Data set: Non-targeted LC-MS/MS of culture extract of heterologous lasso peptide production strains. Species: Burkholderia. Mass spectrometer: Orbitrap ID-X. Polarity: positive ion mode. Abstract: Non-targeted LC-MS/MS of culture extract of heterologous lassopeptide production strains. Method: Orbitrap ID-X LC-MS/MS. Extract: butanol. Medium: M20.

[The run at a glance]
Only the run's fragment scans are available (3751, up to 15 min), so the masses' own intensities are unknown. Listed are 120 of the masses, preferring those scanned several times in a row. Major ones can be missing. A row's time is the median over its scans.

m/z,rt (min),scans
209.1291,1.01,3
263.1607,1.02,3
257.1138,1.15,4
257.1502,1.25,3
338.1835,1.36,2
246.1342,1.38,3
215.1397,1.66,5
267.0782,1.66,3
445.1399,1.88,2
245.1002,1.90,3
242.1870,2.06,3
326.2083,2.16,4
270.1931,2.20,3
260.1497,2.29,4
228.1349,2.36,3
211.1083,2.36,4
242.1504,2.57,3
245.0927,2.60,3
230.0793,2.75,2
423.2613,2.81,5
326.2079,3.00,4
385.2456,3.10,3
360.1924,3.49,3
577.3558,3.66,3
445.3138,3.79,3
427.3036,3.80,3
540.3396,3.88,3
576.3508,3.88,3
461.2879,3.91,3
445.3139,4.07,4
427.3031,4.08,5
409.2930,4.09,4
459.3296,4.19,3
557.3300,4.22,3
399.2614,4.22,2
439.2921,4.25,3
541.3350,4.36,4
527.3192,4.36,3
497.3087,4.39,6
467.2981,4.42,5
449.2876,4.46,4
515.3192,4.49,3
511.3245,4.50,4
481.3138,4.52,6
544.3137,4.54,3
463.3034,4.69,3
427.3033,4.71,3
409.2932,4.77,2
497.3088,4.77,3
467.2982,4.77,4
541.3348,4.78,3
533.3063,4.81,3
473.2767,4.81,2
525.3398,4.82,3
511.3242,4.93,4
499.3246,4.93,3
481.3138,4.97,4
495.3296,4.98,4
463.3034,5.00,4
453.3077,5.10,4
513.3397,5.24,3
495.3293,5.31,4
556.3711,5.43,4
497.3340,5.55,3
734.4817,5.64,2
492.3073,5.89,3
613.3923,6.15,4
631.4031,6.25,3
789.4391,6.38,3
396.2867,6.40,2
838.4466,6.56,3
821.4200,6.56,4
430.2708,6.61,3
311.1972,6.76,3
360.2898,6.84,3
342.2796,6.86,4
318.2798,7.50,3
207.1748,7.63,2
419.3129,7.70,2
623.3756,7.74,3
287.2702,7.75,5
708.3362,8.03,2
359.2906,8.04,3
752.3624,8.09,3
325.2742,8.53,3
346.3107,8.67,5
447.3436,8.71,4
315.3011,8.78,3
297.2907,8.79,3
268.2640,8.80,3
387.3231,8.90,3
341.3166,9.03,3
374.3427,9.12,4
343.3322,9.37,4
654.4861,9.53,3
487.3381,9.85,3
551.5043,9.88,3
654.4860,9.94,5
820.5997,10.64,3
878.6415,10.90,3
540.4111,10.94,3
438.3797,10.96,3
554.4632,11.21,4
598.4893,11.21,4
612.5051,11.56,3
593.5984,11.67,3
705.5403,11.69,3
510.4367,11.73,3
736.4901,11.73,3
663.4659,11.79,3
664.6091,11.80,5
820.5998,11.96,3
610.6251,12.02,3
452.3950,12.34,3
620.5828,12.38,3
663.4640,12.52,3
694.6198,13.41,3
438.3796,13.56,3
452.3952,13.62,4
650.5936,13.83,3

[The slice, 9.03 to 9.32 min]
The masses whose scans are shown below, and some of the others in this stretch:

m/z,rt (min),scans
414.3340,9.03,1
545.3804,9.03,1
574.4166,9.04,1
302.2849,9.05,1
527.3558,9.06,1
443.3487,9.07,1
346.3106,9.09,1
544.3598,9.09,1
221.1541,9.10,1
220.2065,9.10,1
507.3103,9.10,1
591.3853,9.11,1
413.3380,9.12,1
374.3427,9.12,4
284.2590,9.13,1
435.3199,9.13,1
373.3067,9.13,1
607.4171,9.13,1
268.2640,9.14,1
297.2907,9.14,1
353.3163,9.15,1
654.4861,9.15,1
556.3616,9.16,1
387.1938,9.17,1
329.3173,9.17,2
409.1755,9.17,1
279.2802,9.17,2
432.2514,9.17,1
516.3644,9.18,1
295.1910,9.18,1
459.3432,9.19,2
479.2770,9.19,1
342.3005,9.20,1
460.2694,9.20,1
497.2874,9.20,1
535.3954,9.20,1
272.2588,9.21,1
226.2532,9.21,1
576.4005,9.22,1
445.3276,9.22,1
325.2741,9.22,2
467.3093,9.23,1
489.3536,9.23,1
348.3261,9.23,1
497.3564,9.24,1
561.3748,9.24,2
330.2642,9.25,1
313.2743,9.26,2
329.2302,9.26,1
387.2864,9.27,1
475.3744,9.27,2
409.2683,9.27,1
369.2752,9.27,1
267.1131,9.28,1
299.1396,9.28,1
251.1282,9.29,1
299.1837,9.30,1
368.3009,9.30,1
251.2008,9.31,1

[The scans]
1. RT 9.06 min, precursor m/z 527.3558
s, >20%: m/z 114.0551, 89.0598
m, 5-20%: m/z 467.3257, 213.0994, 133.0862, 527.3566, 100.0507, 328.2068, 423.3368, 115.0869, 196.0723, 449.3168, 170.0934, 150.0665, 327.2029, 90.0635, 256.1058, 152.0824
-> By mass alone: 133.0862 C6H13O3+, 115.0869 C5H11N2O+, 114.0551 C5H8NO2+, 100.0507 C3H6N3O+, 89.0598 C4H9O2+. Commonly read as 89.0598 (polyethylene glycol unit), though other structures fit. Formula: undetermined. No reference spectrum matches.

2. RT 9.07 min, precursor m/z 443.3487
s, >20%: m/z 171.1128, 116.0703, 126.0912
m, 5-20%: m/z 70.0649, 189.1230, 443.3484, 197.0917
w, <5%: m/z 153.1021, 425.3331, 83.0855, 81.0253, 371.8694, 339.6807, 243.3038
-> Likely formula C24H46N2O5 ([M+H]+, ion C24H47N2O5+).
Peak formulas, by exact mass: 70.0649 = C4H8N+ | 116.0703 = C5H10NO2+ | 126.0912 = C7H12NO+ | 153.1021 = C8H13N2O+ | 171.1128 = C8H15N2O2+ | 189.1230 = C8H17N2O3+ | 197.0917 = C9H13N2O3+ | 443.3484 = C24H47N2O5+ (precursor)

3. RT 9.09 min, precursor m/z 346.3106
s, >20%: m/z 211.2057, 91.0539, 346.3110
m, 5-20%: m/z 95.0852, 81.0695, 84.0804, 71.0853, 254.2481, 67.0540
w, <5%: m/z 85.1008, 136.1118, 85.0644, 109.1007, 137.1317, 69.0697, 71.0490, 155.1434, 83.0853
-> Likely formula C23H40NO ([M]+, ion C23H40NO+).
Chance of each structure for C23H40NO [M]+: CCCCCCCCCC(=O)CCCC[N+](C)(C)Cc1ccccc1 (in silico): 0.19 | not listed: 0.81
Peak formulas, by exact mass: 67.0540 = C5H7+ | 71.0853 = C5H11+ | 81.0695 = C6H9+ | 84.0804 = C5H10N+ | 85.0644 = C5H9O+ | 85.1008 = C6H13+ | 91.0539 = C7H7+ | 95.0852 = C7H11+ | 136.1118 = C9H14N+ | 211.2057 = C14H27O+ (loss of C9H13N) | 254.2481 = C16H32NO+ (loss of C7H8) | 346.3110 = C23H40NO+ (precursor)

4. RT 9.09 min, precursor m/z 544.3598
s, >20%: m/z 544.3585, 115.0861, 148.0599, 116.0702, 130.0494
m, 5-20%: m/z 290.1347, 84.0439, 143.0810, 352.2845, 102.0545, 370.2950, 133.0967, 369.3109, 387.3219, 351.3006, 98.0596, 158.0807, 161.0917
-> Likely formula C27H49N3O8 ([M+H]+, ion C27H50N3O8+).
Peak formulas, by exact mass: 84.0439 = C4H6NO+ | 98.0596 = C5H8NO+ | 102.0545 = C4H8NO2+ | 115.0861 = C5H11N2O+ | 116.0702 = C5H10NO2+ | 130.0494 = C5H8NO3+ | 133.0967 = C5H13N2O2+ | 143.0810 = C6H11N2O2+ | 148.0599 = C5H10NO4+ | 158.0807 = C7H12NO3+ | 161.0917 = C6H13N2O3+ | 290.1347 = C11H20N3O6+ | 351.3006 = C21H39N2O2+ (loss of C6H11NO6) | 352.2845 = C21H38NO3+ (loss of C6H12N2O5) | 369.3109 = C21H41N2O3+ (loss of C6H9NO5) | 370.2950 = C21H40NO4+ (loss of C6H10N2O4) | 387.3219 = C21H43N2O4+ (loss of C6H7NO4) | 544.3585 = C27H50N3O8+ (precursor)

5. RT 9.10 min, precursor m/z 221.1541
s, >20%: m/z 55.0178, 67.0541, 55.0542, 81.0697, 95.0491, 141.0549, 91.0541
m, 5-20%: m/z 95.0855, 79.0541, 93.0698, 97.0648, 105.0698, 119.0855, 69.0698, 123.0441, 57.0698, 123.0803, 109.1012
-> Ion formula C14H21O2+; adduct and structure open.
Peak formulas, by exact mass: 55.0178 = C3H3O+ (loss of C11H18O) | 55.0542 = C4H7+ (loss of C10H14O2) | 57.0698 = C4H9+ (loss of C10H12O2) | 67.0541 = C5H7+ (loss of C9H14O2) | 69.0698 = C5H9+ (loss of C9H12O2) | 79.0541 = C6H7+ (loss of C8H14O2) | 81.0697 = C6H9+ (loss of C8H12O2) | 91.0541 = C7H7+ (loss of C7H14O2) | 93.0698 = C7H9+ (loss of C7H12O2) | 95.0491 = C6H7O+ (loss of C8H14O) | 95.0855 = C7H11+ (loss of C7H10O2) | 97.0648 = C6H9O+ (loss of C8H12O) | 105.0698 = C8H9+ (loss of C6H12O2) | 109.1012 = C8H13+ (loss of C6H8O2) | 119.0855 = C9H11+ (loss of C5H10O2) | 123.0441 = C7H7O2+ (loss of C7H14) | 123.0803 = C8H11O+ (loss of C6H10O)

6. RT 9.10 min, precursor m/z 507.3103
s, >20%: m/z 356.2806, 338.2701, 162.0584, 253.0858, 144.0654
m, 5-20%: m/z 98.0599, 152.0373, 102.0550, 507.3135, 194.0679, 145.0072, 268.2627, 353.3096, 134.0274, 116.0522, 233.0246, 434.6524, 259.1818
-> By mass alone: 144.0654 C6H10NO3+, 102.0550 C4H8NO2+. Tentative formulas, best first: C24H47N2O7S+ 0.14. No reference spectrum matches.

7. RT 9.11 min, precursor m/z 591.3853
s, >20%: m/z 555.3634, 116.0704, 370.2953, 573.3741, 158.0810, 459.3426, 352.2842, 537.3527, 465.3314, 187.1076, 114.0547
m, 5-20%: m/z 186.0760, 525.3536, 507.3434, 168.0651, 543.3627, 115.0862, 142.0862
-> Losses from the precursor: H2O to 573.3741, 2 H2O to 555.3634, 3 H2O to 537.3527, C5H8O4 to 459.3426. Tentative formulas, best first: C29H55N2O10+ 0.79. Top candidate: [M+H]+ of C29H54N2O10. If C29H55N2O10+: peaks explained: 573.3741 C29H53N2O9+, 555.3634 C29H51N2O8+, 543.3627 C28H51N2O8+, 537.3527 C29H49N2O7+, 525.3536 C28H49N2O7+, 507.3434 C28H47N2O6+, 465.3314 C26H45N2O5+, 459.3426 C24H47N2O6+, 370.2953 C21H40NO4+, 352.2842 C21H38NO3+, 187.1076 C8H15N2O3+, 186.0760 C8H12NO4+, 168.0651 C8H10NO3+, 158.0810 C7H12NO3+, 142.0862 C7H12NO2+, 116.0704 C5H10NO2+, 115.0862 C5H11N2O+, 114.0547 C5H8NO2+. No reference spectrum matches.

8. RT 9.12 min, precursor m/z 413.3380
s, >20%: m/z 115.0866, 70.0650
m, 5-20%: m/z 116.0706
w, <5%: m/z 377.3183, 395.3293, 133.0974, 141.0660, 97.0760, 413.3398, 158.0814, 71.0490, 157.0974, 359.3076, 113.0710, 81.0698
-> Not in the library, but it fragments like FA 16:1 amide of ornithine offset by +44.0262 = +C2H4O. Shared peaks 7, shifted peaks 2. That gives C23H44N2O4 ([M+H]+).
Peak formulas, by exact mass: 70.0650 = C4H8N+ | 71.0490 = C4H7O+ | 81.0698 = C6H9+ | 97.0760 = C5H9N2+ | 115.0866 = C5H11N2O+ | 116.0706 = C5H10NO2+ | 133.0974 = C5H13N2O2+ | 157.0974 = C7H13N2O2+ | 413.3398 = C23H45N2O4+ (precursor)

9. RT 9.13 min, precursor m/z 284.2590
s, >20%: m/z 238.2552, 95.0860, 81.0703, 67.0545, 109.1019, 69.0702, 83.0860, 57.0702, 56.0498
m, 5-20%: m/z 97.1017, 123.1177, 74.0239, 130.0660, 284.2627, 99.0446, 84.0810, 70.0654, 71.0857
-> Likely formula C17H33NO2 ([M+H]+, ion C17H34NO2+).
Chance of each structure for C17H33NO2 [M+H]+: CCCCCCCCCCCC1CCCC(C(=O)O)N1 (in silico): 0.09 | CCCCCCC=CCCCCCCCC(N)C(=O)O (in silico): 0.08 | 5-dodecylpyrrolidine-2-carboxylic acid, CCCCCCCCCCCCC1CCC(C(=O)O)N1: 0.08 | not listed: 0.75
Peak formulas, by exact mass: 56.0498 = C3H6N+ | 57.0702 = C4H9+ | 67.0545 = C5H7+ | 69.0702 = C5H9+ | 70.0654 = C4H8N+ | 71.0857 = C5H11+ | 74.0239 = C2H4NO2+ | 81.0703 = C6H9+ | 83.0860 = C6H11+ | 84.0810 = C5H10N+ | 95.0860 = C7H11+ (loss of C10H23NO2) | 97.1017 = C7H13+ (loss of C10H21NO2) | 99.0446 = C5H7O2+ (loss of C12H27N) | 109.1019 = C8H13+ (loss of C9H21NO2) | 123.1177 = C9H15+ (loss of C8H19NO2)

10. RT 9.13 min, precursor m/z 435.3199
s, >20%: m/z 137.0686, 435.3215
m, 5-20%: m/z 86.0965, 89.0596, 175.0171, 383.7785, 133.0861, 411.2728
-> Comes out with scan 8, and the two masses fit one molecule, C23H44N2O4, as [M+H]+ there and [M+Na]+ here. The ion is then C23H44N2NaO4+.
Peak formulas, by exact mass: 86.0965 = C5H12N+ | 137.0686 = C5H10N2NaO+ | 435.3215 = C23H44N2NaO4+ (precursor)

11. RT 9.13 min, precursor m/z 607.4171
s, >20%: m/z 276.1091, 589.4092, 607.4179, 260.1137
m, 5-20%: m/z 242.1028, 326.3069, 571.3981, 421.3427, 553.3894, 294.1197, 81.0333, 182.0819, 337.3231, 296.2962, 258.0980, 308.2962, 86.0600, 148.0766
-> By mass alone: 86.0600 C4H8NO+. Formula: undetermined. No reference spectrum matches.

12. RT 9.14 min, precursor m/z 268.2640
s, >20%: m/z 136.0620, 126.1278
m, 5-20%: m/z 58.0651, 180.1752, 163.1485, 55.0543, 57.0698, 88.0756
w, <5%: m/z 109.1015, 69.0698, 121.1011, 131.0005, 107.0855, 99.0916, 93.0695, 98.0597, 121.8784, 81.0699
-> Ion formula C17H34NO+; adduct and structure open. A better scan would help confirm this. Some main peaks are unassigned, so the spectrum may be mixed.

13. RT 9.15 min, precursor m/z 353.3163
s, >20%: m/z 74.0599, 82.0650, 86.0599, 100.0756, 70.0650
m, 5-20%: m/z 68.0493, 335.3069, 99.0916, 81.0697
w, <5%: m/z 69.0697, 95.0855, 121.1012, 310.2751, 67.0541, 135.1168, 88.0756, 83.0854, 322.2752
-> Tentative composition C21H41N2O2+. A better scan would help confirm this.
Peak formulas, by exact mass: 68.0493 = C4H6N+ | 69.0697 = C5H9+ | 70.0650 = C4H8N+ | 74.0599 = C3H8NO+ | 81.0697 = C6H9+ | 82.0650 = C5H8N+ | 86.0599 = C4H8NO+ | 95.0855 = C7H11+ | 99.0916 = C5H11N2+ | 100.0756 = C5H10NO+ | 121.1012 = C9H13+ | 310.2751 = C19H36NO2+ (loss of C2H5N) | 335.3069 = C21H39N2O+ (loss of H2O)

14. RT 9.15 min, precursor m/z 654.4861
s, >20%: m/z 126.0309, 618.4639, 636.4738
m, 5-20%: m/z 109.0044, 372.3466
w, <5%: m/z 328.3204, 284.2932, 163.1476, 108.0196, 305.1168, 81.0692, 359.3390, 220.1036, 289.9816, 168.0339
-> Likely formula C37H68NO6P ([M+H]+, ion C37H69NO6P+). Likely class: Prenol lipids.
Chance of each structure for C37H68NO6P [M+H]+: CC(CCC(O)C(O)C(O)COP(=O)(O)CCN)C1CCC2(C)C1CCC1(C)C2CCC2C3(C)CCCC(C)(C)C3CCC21C (in silico): 0.14 | not listed: 0.86
Peak formulas, by exact mass: 109.0044 = C2H6O3P+ | 126.0309 = C2H9NO3P+ | 372.3466 = C22H46NO3+ | 618.4639 = C37H65NO4P+ (loss of 2 H2O) | 636.4738 = C37H67NO5P+ (loss of H2O)

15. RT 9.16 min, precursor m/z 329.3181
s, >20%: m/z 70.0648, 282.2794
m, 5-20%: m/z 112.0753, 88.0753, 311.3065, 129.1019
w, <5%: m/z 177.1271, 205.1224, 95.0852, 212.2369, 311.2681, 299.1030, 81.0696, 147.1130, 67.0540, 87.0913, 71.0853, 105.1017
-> Likely formula C19H40N2O2 ([M+H]+, ion C19H41N2O2+).
Peak formulas, by exact mass: 70.0648 = C4H8N+ | 88.0753 = C4H10NO+ | 112.0753 = C6H10NO+ | 129.1019 = C6H13N2O+ | 282.2794 = C18H36NO+ (loss of CH5NO) | 311.3065 = C19H39N2O+ (loss of H2O)

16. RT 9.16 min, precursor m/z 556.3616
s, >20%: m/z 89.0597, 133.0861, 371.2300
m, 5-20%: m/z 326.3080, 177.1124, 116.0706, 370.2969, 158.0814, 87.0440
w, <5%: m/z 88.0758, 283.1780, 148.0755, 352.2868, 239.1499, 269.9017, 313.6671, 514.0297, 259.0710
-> By mass alone: 158.0814 C7H12NO3+, 133.0861 C6H13O3+, 116.0706 C5H10NO2+, 89.0597 C4H9O2+, 87.0440 C4H7O2+. Commonly read as 133.0861 (polyethylene glycol unit), 89.0597 (polyethylene glycol unit), though other structures fit. Formula: undetermined. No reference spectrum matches.

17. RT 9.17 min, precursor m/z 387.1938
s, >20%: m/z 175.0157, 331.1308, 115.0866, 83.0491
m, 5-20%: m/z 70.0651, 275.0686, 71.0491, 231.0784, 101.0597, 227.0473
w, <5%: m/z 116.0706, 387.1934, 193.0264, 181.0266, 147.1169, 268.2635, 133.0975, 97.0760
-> Losses from the precursor: C4H8 to 331.1308. By mass alone: 115.0866 C5H11N2O+, 101.0597 C5H9O2+, 83.0491 C5H7O+, 71.0491 C4H7O+, 70.0651 C4H8N+. Commonly read as 70.0651 (proline immonium), though other structures fit. Formula: undetermined. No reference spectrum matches.

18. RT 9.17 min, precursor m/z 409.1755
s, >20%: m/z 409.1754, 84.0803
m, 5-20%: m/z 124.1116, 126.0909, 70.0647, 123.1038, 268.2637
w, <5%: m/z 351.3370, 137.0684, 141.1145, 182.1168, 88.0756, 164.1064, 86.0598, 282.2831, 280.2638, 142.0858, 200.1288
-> Tentative composition C21H26N2NaO5+. This ion alone may not settle the call.
Peak formulas, by exact mass: 70.0647 = C4H8N+ | 84.0803 = C5H10N+ | 86.0598 = C4H8NO+ | 88.0756 = C4H10NO+ | 124.1116 = C8H14N+ | 126.0909 = C7H12NO+ | 137.0684 = C5H10N2NaO+ | 142.0858 = C7H12NO2+ | 164.1064 = C10H14NO+ | 182.1168 = C10H16NO2+ | 200.1288 = C10H18NO3+ | 409.1754 = C21H26N2NaO5+ (precursor)

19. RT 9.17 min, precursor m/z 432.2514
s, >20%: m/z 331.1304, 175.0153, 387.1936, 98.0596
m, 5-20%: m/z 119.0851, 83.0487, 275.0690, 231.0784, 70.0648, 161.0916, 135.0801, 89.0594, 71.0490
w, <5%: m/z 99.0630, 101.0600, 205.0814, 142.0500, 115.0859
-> Losses from the precursor: C2H7N to 387.1936. By mass alone: 161.0916 C6H13N2O3+, 119.0851 C9H11+, 89.0594 C4H9O2+, 71.0490 C4H7O+, 70.0648 C4H8N+. Formula: undetermined. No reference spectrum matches.

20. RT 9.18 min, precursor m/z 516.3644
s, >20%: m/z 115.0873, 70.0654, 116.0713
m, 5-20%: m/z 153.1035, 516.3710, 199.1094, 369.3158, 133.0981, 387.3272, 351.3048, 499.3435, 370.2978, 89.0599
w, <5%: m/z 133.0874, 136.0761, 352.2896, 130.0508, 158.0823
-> By mass alone: 116.0713 C5H10NO2+, 115.0873 C5H11N2O+, 89.0599 C4H9O2+, 70.0654 C4H8N+. Commonly read as 70.0654 (proline immonium), though other structures fit. Formula: undetermined. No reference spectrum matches.

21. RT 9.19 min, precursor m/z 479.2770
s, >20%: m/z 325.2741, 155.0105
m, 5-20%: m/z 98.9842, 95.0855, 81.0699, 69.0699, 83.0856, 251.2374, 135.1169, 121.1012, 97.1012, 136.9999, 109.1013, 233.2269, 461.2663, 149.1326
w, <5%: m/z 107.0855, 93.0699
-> Ion formula C23H44O8P+; adduct and structure open. Likely class: Glycerophospholipids.
Peak formulas, by exact mass: 69.0699 = C5H9+ | 81.0699 = C6H9+ | 83.0856 = C6H11+ | 95.0855 = C7H11+ | 97.1012 = C7H13+ | 98.9842 = H4O4P+ | 109.1013 = C8H13+ | 121.1012 = C9H13+ | 135.1169 = C10H15+ | 136.9999 = C3H6O4P+ | 149.1326 = C11H17+ | 155.0105 = C3H8O5P+ | 233.2269 = C17H29+ | 251.2374 = C17H31O+ | 325.2741 = C20H37O3+ (loss of C3H7O5P) | 461.2663 = C23H42O7P+ (loss of H2O)

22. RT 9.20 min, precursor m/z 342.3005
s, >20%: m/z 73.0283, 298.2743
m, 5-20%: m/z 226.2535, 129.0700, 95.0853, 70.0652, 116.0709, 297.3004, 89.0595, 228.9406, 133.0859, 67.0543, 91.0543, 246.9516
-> Ion formula C20H40NO3+; adduct and structure open. A better scan would help confirm this.
Peak formulas, by exact mass: 67.0543 = C5H7+ | 70.0652 = C4H8N+ | 73.0283 = C3H5O2+ | 91.0543 = C7H7+ | 95.0853 = C7H11+ | 116.0709 = C5H10NO2+ | 129.0700 = C10H9+ | 226.2535 = C15H32N+ (loss of C5H8O3) | 298.2743 = C18H36NO2+ (loss of C2H4O)

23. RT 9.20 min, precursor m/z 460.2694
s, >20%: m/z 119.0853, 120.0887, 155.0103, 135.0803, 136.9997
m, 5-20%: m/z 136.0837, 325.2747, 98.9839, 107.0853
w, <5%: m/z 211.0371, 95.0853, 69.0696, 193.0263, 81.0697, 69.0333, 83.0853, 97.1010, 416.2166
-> Ion formula C26H38NO6+; adduct and structure open. A better scan would help confirm this.

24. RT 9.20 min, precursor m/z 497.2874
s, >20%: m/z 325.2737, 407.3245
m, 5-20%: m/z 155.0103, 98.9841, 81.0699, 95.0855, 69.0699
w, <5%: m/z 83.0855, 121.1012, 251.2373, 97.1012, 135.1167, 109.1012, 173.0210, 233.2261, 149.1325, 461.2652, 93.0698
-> Likely formula C23H45O9P ([M+H]+, ion C23H46O9P+). Likely class: Glycerophospholipids.
Peak formulas, by exact mass: 69.0699 = C5H9+ | 81.0699 = C6H9+ | 83.0855 = C6H11+ | 95.0855 = C7H11+ | 98.9841 = H4O4P+ | 155.0103 = C3H8O5P+ | 325.2737 = C20H37O3+ (loss of C3H9O6P)

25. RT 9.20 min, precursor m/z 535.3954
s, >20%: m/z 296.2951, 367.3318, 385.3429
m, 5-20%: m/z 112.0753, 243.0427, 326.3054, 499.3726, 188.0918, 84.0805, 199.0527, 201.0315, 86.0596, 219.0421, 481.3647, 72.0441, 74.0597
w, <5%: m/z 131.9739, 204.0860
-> By mass alone: 86.0596 C4H8NO+, 84.0805 C5H10N+, 74.0597 C3H8NO+, 72.0441 C3H6NO+. Formula: undetermined. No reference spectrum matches.

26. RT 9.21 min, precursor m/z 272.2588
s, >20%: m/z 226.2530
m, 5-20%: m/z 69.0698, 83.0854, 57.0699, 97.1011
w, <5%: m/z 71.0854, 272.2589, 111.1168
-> [M+H]+ of C16H33NO2; a weak lead is 2-aminohexadecanoic acid, CCCCCCCCCCCCCCC(N)C(=O)O or something close to it. Likely class: Carboxylic acids and derivatives.
Peak formulas, by exact mass: 57.0699 = C4H9+ | 69.0698 = C5H9+ | 83.0854 = C6H11+ (loss of C10H23NO2) | 97.1011 = C7H13+ (loss of C9H21NO2) | 226.2530 = C15H32N+ (loss of CH2O2) | 272.2589 = C16H34NO2+ (precursor)

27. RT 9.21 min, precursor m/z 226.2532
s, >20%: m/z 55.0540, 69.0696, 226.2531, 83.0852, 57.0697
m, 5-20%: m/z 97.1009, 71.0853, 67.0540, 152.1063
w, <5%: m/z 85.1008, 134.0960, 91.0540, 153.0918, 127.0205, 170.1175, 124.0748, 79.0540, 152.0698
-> Ion formula C15H32N+; adduct and structure open.
Peak formulas, by exact mass: 55.0540 = C4H7+ (loss of C11H25N) | 57.0697 = C4H9+ (loss of C11H23N) | 67.0540 = C5H7+ | 69.0696 = C5H9+ (loss of C10H23N) | 71.0853 = C5H11+ (loss of C10H21N) | 83.0852 = C6H11+ (loss of C9H21N) | 97.1009 = C7H13+ (loss of C8H19N) | 226.2531 = C15H32N+ (precursor)

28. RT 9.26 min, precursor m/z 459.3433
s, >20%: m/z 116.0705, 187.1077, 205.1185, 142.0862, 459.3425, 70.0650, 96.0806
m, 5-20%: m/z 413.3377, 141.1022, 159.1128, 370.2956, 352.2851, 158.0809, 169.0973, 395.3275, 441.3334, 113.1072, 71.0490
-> Likely formula C24H46N2O6 ([M+H]+, ion C24H47N2O6+). Likely class: Carboxylic acids and derivatives.
Peak formulas, by exact mass: 70.0650 = C4H8N+ | 71.0490 = C4H7O+ | 96.0806 = C6H10N+ | 113.1072 = C6H13N2+ | 116.0705 = C5H10NO2+ | 141.1022 = C7H13N2O+ | 142.0862 = C7H12NO2+ | 158.0809 = C7H12NO3+ | 159.1128 = C7H15N2O2+ | 169.0973 = C8H13N2O2+ | 187.1077 = C8H15N2O3+ | 205.1185 = C8H17N2O4+ | 352.2851 = C21H38NO3+ (loss of C3H9NO3) | 370.2956 = C21H40NO4+ (loss of C3H7NO2) | 395.3275 = C23H43N2O3+ (loss of CH2O2 + H2O) | 413.3377 = C23H45N2O4+ (loss of CH2O2) | 441.3334 = C24H45N2O5+ (loss of H2O) | 459.3425 = C24H47N2O6+ (precursor)

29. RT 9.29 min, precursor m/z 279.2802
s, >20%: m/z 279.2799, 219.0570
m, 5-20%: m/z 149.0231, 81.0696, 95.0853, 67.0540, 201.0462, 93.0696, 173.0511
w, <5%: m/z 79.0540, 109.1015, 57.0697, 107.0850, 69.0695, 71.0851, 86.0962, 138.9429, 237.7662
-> By mass alone: 109.1015 C8H13+, 107.0850 C8H11+, 95.0853 C7H11+, 93.0696 C7H9+, 86.0962 C5H12N+, 81.0696 C6H9+, 79.0540 C6H7+, 71.0851 C5H11+, 69.0695 C5H9+, 67.0540 C5H7+, 57.0697 C4H9+. Formula: undetermined. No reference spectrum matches.

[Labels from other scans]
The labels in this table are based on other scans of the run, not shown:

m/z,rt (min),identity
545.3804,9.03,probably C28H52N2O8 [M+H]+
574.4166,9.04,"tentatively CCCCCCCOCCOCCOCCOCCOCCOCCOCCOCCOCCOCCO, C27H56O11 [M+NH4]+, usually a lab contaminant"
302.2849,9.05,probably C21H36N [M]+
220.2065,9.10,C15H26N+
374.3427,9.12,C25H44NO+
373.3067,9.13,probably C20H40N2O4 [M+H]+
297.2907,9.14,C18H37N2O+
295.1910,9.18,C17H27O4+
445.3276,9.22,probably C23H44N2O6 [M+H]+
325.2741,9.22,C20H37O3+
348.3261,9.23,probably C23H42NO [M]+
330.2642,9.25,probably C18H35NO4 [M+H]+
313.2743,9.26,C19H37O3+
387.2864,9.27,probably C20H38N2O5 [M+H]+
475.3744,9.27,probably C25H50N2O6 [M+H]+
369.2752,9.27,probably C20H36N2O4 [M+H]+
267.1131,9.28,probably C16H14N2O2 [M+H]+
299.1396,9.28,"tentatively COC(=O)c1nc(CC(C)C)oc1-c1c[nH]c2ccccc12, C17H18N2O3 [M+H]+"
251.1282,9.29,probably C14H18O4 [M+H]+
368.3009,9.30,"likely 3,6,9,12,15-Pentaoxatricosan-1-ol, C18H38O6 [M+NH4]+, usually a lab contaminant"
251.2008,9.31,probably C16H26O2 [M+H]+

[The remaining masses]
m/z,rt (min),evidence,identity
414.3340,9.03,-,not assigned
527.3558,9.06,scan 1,not assigned
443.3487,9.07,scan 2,probably C24H46N2O5 [M+H]+
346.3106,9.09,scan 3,probably C23H40NO [M]+
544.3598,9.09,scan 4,probably C27H49N3O8 [M+H]+
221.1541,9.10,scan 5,C14H21O2+
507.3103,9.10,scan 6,not assigned
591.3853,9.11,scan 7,not assigned
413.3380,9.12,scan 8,probably C23H44N2O4 [M+H]+
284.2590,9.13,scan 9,probably C17H33NO2 [M+H]+
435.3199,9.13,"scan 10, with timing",probably [M+Na]+ of the molecule that gives 413.3380 (C23H44N2O4)
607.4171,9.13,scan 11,not assigned
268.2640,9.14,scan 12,probably C17H34NO+ (the spectrum may be mixed)
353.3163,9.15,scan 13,tentatively C21H41N2O2+
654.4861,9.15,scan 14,probably C37H68NO6P [M+H]+
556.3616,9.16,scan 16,not assigned
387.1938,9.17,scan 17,not assigned
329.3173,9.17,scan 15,probably C19H40N2O2 [M+H]+
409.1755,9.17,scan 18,tentatively C21H26N2NaO5+
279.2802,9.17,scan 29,not assigned
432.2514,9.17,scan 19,not assigned
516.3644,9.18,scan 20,not assigned
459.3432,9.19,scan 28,probably C24H46N2O6 [M+H]+
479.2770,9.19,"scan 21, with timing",probably [M+H-H2O]+ of the molecule that gives 497.2874 (C23H45O9P)
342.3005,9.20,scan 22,probably C20H40NO3+
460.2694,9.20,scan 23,probably C26H38NO6+
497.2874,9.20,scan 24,probably C23H45O9P [M+H]+
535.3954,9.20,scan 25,not assigned
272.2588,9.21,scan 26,"tentatively 2-aminohexadecanoic acid or an isomer, C16H33NO2 [M+H]+"
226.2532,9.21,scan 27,C15H32N+
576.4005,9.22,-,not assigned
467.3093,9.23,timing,probably [M+Na]+ of the molecule that gives 445.3276 (C23H44N2O6)
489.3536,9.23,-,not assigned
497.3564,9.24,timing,probably [M+Na]+ of the molecule that gives 475.3744 (C25H50N2O6)
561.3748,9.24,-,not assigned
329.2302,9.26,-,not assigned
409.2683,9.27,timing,probably [M+Na]+ of the molecule that gives 387.2864 (C20H38N2O5)
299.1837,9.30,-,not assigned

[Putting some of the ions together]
- At 9.12 min, 2 masses probably come from one molecule, C23H44N2O4: 413.3380 [M+H]+ and 435.3199 [M+Na]+.
- At 9.20 min, 2 masses probably come from one molecule, C23H45O9P: 497.2874 [M+H]+ and 479.2770 [M+H-H2O]+.
- At 9.22 min, 2 masses probably come from one molecule, C23H44N2O6: 445.3276 [M+H]+ and 467.3093 [M+Na]+.
- At 9.27 min, 2 masses probably come from one molecule, C20H38N2O5: 387.2864 [M+H]+ and 409.2683 [M+Na]+.
- At 9.27 min, 2 masses probably come from one molecule, C25H50N2O6: 475.3744 [M+H]+ and 497.3564 [M+Na]+.